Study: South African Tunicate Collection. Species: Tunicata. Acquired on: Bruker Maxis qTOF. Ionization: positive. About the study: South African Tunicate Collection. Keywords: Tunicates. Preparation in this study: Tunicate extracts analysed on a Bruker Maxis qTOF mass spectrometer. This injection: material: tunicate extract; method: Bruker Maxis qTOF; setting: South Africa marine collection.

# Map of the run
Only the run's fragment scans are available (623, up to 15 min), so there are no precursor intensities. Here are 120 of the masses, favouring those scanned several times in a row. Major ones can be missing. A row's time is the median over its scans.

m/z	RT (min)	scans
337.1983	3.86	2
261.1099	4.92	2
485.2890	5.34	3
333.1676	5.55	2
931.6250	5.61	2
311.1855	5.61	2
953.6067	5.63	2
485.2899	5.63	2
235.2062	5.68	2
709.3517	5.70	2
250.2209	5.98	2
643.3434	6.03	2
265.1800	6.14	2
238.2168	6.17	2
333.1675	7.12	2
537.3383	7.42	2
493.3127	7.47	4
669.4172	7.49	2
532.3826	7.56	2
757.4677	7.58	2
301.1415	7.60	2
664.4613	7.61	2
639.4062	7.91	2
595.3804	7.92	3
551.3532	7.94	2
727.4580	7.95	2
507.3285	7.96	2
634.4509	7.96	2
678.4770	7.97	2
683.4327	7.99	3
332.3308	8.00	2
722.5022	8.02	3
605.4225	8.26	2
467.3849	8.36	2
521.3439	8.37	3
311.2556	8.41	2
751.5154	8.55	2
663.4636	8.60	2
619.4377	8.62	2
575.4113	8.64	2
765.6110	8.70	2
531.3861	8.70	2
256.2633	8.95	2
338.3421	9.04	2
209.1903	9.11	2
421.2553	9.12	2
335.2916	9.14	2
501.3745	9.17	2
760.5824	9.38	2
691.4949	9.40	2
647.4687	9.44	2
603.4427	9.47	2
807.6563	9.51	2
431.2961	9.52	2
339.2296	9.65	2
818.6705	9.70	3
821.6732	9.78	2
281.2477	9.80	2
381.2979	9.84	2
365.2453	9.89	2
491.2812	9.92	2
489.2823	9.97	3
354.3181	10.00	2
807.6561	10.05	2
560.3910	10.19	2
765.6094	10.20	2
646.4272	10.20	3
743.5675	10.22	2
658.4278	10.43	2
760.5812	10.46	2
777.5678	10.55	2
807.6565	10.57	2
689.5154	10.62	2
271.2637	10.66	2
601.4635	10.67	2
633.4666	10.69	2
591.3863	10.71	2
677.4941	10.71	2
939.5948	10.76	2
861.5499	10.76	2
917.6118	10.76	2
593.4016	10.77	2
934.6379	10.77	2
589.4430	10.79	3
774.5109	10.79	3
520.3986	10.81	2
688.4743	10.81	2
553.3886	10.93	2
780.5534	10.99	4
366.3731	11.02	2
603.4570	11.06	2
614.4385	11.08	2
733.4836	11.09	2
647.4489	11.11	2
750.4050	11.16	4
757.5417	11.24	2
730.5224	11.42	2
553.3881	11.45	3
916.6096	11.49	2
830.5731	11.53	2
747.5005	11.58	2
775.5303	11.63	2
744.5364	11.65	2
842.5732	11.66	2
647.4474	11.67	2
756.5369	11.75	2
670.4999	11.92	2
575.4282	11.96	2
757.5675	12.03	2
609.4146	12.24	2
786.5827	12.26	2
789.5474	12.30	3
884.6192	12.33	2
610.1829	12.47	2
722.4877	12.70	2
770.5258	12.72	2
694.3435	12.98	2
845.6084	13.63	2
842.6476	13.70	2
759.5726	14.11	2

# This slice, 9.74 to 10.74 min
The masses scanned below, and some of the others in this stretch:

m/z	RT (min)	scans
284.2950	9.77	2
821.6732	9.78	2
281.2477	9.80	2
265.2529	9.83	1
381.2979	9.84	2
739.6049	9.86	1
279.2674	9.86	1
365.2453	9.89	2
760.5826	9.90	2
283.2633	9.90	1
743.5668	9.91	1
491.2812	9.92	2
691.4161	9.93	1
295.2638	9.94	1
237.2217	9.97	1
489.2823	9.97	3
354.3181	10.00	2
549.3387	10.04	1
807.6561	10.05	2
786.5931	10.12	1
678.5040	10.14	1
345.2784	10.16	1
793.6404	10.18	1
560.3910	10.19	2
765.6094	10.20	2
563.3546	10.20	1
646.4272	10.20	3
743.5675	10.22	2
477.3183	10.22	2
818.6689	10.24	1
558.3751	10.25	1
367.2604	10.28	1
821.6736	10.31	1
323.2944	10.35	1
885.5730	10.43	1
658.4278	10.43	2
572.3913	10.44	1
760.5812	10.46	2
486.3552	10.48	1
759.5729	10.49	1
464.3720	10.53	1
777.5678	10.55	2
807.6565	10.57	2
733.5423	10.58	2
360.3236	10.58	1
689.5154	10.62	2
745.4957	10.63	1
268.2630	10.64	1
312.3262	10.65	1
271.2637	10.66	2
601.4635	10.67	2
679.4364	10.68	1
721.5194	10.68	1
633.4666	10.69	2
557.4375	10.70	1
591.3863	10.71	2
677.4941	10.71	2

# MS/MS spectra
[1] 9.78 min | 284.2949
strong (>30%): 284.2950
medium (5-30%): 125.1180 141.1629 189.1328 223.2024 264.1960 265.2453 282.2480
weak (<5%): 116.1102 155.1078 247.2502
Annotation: Tentative composition C18H38NO+.

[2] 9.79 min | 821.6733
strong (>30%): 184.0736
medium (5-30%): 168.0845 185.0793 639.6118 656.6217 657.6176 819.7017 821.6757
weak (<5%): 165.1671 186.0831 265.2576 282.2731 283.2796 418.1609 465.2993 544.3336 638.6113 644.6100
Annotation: Composition C45H94N2O8P+; not identified further. (p = 0.93).
Peak assignments: 184.0736 C5H15NO4P+; 638.6113 C40H80NO4+; 639.6118 C44H79O2+; 821.6757 C45H94N2O8P+ precursor

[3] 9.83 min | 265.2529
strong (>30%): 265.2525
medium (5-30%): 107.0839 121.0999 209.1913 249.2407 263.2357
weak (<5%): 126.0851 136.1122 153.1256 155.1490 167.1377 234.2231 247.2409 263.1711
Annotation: Tentative composition C18H33O+.

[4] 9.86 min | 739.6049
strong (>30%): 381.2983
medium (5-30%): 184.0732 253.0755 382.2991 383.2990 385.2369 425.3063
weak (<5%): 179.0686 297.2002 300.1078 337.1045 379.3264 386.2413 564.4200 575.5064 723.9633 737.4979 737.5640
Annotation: Composition C42H84NaO8+; not identified further. (p = 0.96)

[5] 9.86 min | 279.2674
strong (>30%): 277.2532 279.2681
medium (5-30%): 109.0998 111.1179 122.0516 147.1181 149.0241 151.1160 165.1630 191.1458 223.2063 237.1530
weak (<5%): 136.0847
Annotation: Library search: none. No formula scored well. Precursor loses C4H8 to 223.2063. Fragments with one fitting formula: 111.1179 C8H15+.

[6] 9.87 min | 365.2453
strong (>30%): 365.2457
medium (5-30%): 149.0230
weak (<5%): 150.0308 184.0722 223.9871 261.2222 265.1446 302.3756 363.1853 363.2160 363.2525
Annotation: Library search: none. Formula candidates: C18H38O5P+ 0.19.

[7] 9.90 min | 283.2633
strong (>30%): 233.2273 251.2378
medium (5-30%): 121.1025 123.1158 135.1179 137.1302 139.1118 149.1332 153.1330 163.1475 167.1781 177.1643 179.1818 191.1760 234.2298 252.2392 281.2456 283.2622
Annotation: A weak lead: FA 17:1 methyl ester, C18H34O2, [M+H]+. (p = 0.51).
Peak assignments: 121.1025 C9H13+; 123.1158 C9H15+; 135.1179 C10H15+; 139.1118 C9H15O+; 149.1332 C11H17+; 233.2273 C17H29+; 251.2378 C17H31O+ (loss of CH4O); 283.2622 C18H35O2+ precursor

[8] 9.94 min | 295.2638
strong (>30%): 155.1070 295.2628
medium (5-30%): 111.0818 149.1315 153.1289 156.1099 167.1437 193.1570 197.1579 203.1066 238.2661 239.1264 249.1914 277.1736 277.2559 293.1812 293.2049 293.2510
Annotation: Ion C19H35O2+, likely [M+H]+ of C19H34O2; structure open. (p = 0.79).
Candidates for C19H34O2 [M+H]+, with the chance of each: Sterculic acid, CCCCCCCCC1=C(CCCCCCCC(=O)O)C1 0.07; 5-[(E)-dec-2-enyl]-2,2-dimethyl-5-prop-2-enyl-1,3-dioxane, C=CCC1(CC=CCCCCCCC)COC(C)(C)OC1 0.05; none of these 0.88
Peak assignments: 111.0818 C7H11O+; 149.1315 C11H17+; 153.1289 C10H17O+; 155.1070 C9H15O2+; 167.1437 C11H19O+; 295.2628 C19H35O2+ precursor

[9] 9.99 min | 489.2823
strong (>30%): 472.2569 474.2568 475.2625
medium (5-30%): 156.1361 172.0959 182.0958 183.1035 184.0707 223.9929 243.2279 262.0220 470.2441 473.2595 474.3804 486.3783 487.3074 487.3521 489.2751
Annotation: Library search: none. Formula candidates: C23H41N2O9+ 0.30. Precursor loses NH3 to 472.2569.

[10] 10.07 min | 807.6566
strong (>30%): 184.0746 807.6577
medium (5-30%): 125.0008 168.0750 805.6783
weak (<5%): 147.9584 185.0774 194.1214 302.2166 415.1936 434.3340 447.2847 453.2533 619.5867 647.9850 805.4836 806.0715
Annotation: Composition C44H92N2O8P+; not identified further. (p = 1.00).
Peak assignments: 125.0008 C2H6O4P+; 807.6577 C44H92N2O8P+ precursor

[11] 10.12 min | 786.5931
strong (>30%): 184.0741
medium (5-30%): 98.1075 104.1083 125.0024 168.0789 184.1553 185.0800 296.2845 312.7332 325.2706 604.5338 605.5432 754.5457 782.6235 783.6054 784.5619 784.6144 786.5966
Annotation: Tentative composition C44H85NO8P+. A better scan would help confirm this. (p = 0.84).
Peak assignments: 104.1083 C5H14NO+; 168.0789 C5H15NO3P+; 184.0741 C5H15NO4P+; 604.5338 C38H70NO4+; 786.5966 C44H85NO8P+ precursor

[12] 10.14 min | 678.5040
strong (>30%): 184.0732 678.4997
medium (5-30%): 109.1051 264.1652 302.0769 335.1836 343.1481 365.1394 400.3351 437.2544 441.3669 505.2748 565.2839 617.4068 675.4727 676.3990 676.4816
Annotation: Fragments are those of a phosphatidylcholine. Mass fits PC 28:0, C36H72NO8P, as [M+H]+. Only the total of carbons and double bonds is known.
Peak assignments: 184.0732 C5H15NO4P+; 335.1836 C19H27O5+

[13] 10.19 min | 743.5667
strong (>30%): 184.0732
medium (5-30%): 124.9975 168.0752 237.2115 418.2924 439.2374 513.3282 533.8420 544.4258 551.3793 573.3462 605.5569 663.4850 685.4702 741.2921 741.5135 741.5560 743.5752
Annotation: A weak lead: SM 36:3;O3, C41H79N2O7P, [M+H]+. (p = 0.58).
Peak assignments: 124.9975 C4HN2O3+; 184.0732 C5H15NO4P+; 551.3793 C27H56N2O7P+; 663.4850 C38H68N2O5P+; 743.5752 C41H80N2O7P+ precursor

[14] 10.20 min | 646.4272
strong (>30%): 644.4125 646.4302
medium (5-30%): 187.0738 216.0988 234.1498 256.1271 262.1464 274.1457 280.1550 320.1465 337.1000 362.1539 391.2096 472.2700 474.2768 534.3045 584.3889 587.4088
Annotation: Tentative composition C35H61NNaO8+. A better scan would help confirm this. (p = 0.62).
Peak assignments: 187.0738 C10H12NaO2+; 216.0988 C11H15NNaO2+; 234.1498 C14H20NO2+; 262.1464 C15H20NO3+; 274.1457 C16H20NO3+; 280.1550 C15H22NO4+; 472.2700 C25H39NNaO6+; 534.3045 C27H45NNaO8+; 584.3889 C33H55NNaO6+ (loss of C2H6O2); 646.4302 C35H61NNaO8+ precursor

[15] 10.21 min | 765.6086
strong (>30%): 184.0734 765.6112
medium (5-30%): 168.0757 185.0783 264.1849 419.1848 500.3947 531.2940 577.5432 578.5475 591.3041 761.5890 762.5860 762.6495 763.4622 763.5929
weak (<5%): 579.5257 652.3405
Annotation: Ion C41H86N2O8P+, likely [M+NH4]+ of C41H82NO8P; structure open. A better scan would help confirm this. (p = 0.74).
Peak assignments: 184.0734 C5H15NO4P+; 577.5432 C33H74N2O3P+; 578.5475 C37H72NO3+; 579.5257 C32H72N2O4P+; 765.6112 C41H86N2O8P+ precursor

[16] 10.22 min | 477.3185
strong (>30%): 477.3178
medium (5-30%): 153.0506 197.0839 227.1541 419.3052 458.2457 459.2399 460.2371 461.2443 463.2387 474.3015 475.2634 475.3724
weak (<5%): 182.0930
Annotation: Tentative composition C26H46NaO6+. A better scan would help confirm this.

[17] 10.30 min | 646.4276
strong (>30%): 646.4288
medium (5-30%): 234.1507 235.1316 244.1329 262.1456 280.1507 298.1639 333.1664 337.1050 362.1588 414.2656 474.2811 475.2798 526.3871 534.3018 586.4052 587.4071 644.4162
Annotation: Tentative composition C35H61NNaO8+. (p = 0.69).
Peak assignments: 234.1507 C14H20NO2+; 262.1456 C15H20NO3+; 280.1507 C13H23NNaO4+; 362.1588 C17H25NNaO6+; 414.2656 C23H37NNaO4+; 474.2811 C25H41NNaO6+; 534.3018 C27H45NNaO8+; 586.4052 C33H57NNaO6+ (loss of C2H4O2); 646.4288 C35H61NNaO8+ precursor

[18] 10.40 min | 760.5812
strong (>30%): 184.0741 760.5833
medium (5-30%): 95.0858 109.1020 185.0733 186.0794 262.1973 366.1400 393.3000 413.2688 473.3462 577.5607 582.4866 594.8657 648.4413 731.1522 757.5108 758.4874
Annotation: Likely the lipid PC 34:1 (C42H82NO8P, [M+H]+). (p = 0.75).
Peak assignments: 95.0858 C7H11+; 109.1020 C8H13+; 184.0741 C5H15NO4P+; 393.3000 C24H41O4+; 582.4866 C31H69NO6P+; 760.5833 C42H83NO8P+ precursor

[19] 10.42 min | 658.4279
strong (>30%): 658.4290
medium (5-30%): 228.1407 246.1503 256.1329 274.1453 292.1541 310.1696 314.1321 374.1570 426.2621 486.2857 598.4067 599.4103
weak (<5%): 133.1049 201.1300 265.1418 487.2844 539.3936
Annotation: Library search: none. No formula scored well. Precursor loses C2H4O2 to 598.4067.

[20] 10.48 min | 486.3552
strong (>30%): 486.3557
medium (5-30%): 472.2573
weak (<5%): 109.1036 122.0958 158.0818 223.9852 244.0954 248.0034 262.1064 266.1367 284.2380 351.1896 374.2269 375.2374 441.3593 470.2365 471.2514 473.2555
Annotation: Composition C28H49NNaO4+; not identified further. Another ion of the same compound would help confirm this.

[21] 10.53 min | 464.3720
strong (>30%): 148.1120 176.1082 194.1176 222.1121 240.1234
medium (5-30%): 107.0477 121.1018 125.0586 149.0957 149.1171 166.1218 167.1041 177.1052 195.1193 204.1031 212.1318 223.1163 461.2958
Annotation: Composition C28H50NO4+; not identified further. (p = 0.93). Likely class: Fatty Acyls.
Peak assignments: 121.1018 C9H13+; 148.1120 C10H14N+; 149.0957 C10H13O+; 166.1218 C10H16NO+; 176.1082 C11H14NO+; 194.1176 C11H16NO2+; 204.1031 C12H14NO2+; 222.1121 C12H16NO3+; 240.1234 C12H18NO4+

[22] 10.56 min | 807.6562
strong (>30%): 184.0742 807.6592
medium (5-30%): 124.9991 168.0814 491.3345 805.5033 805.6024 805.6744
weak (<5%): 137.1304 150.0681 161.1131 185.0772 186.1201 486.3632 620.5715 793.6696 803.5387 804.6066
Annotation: Ion C44H92N2O8P+, likely [M+NH4]+ of C44H88NO8P; structure open. (p = 0.79).
Peak assignments: 168.0814 C12H10N+; 184.0742 C5H15NO4P+; 620.5715 C36H79NO4P+; 807.6592 C44H92N2O8P+ precursor

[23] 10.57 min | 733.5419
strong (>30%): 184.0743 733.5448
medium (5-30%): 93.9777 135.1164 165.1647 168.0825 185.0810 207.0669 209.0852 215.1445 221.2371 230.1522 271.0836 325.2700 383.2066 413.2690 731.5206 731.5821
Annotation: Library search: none. No formula scored well. Fragments with one fitting formula: 165.1647 C12H21+.

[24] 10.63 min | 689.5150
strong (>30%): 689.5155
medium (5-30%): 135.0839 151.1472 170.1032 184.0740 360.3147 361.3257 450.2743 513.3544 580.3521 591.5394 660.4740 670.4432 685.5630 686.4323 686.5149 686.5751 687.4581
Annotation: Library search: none. No formula scored well. Precursor loses H3PO4 to 591.5394. Fragments with one fitting formula: 170.1032 C6H12N5O+.

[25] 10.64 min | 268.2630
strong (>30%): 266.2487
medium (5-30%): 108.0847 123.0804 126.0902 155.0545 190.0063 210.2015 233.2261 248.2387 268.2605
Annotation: Tentative composition C17H34NO+.

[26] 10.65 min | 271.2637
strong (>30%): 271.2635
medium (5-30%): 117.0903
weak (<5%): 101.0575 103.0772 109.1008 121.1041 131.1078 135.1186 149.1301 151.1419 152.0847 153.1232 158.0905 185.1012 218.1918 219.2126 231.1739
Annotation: Ion C17H35O2+, likely [M+H]+ of C17H34O2; structure open.

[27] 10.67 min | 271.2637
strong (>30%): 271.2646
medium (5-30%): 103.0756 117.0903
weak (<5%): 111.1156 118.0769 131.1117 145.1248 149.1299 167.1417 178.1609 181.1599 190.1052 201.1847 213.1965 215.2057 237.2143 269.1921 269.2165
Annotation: [M+H]+ of C17H34O2; a weak lead is Methyl hexadecanoate, CCCCCCCCCCCCCCCC(=O)OC or something close to it.

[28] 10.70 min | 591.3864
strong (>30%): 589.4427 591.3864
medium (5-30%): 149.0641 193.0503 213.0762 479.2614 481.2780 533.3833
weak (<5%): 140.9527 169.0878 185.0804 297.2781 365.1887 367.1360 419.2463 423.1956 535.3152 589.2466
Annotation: Tentative composition C32H56NaO8+. A better scan would help confirm this.

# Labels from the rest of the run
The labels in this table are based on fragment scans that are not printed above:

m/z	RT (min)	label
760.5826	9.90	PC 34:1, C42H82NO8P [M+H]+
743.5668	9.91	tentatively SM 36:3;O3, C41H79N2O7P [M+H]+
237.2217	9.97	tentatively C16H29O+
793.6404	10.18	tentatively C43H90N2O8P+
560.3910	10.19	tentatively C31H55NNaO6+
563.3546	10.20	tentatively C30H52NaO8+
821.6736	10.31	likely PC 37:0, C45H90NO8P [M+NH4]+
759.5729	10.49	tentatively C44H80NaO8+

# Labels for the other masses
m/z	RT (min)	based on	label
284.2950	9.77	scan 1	tentatively C18H38NO+
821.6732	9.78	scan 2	C45H94N2O8P+
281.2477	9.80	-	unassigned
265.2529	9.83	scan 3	tentatively C18H33O+
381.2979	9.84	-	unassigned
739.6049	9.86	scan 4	C42H84NaO8+
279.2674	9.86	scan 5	unassigned
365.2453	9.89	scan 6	unassigned
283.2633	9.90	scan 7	tentatively FA 17:1 methyl ester, C18H34O2 [M+H]+
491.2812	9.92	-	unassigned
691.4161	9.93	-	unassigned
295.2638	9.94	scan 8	probably C19H34O2 [M+H]+
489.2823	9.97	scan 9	unassigned
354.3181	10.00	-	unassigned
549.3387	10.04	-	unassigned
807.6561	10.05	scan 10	C44H92N2O8P+
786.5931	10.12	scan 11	tentatively C44H85NO8P+
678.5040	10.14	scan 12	PC 28:0, C36H72NO8P [M+H]+
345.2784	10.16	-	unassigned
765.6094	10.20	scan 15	probably C41H82NO8P [M+NH4]+
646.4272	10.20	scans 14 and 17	tentatively C35H61NNaO8+
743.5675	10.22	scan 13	tentatively SM 36:3;O3, C41H79N2O7P [M+H]+
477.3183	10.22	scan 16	tentatively C26H46NaO6+
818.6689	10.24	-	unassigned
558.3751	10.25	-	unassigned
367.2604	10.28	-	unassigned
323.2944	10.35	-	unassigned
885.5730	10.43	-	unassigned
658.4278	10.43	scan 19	unassigned
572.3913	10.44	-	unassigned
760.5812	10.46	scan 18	likely PC 34:1, C42H82NO8P [M+H]+
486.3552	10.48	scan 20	probably C28H49NNaO4+
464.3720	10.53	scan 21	C28H50NO4+
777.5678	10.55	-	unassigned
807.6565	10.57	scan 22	probably C44H88NO8P [M+NH4]+
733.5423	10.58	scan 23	unassigned
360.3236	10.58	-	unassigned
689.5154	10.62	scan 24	unassigned
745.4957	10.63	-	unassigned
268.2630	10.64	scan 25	tentatively C17H34NO+
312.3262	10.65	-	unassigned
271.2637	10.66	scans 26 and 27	tentatively Methyl hexadecanoate or an isomer, C17H34O2 [M+H]+
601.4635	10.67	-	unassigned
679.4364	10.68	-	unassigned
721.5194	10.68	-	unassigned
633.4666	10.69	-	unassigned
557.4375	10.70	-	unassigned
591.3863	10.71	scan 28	tentatively C32H56NaO8+
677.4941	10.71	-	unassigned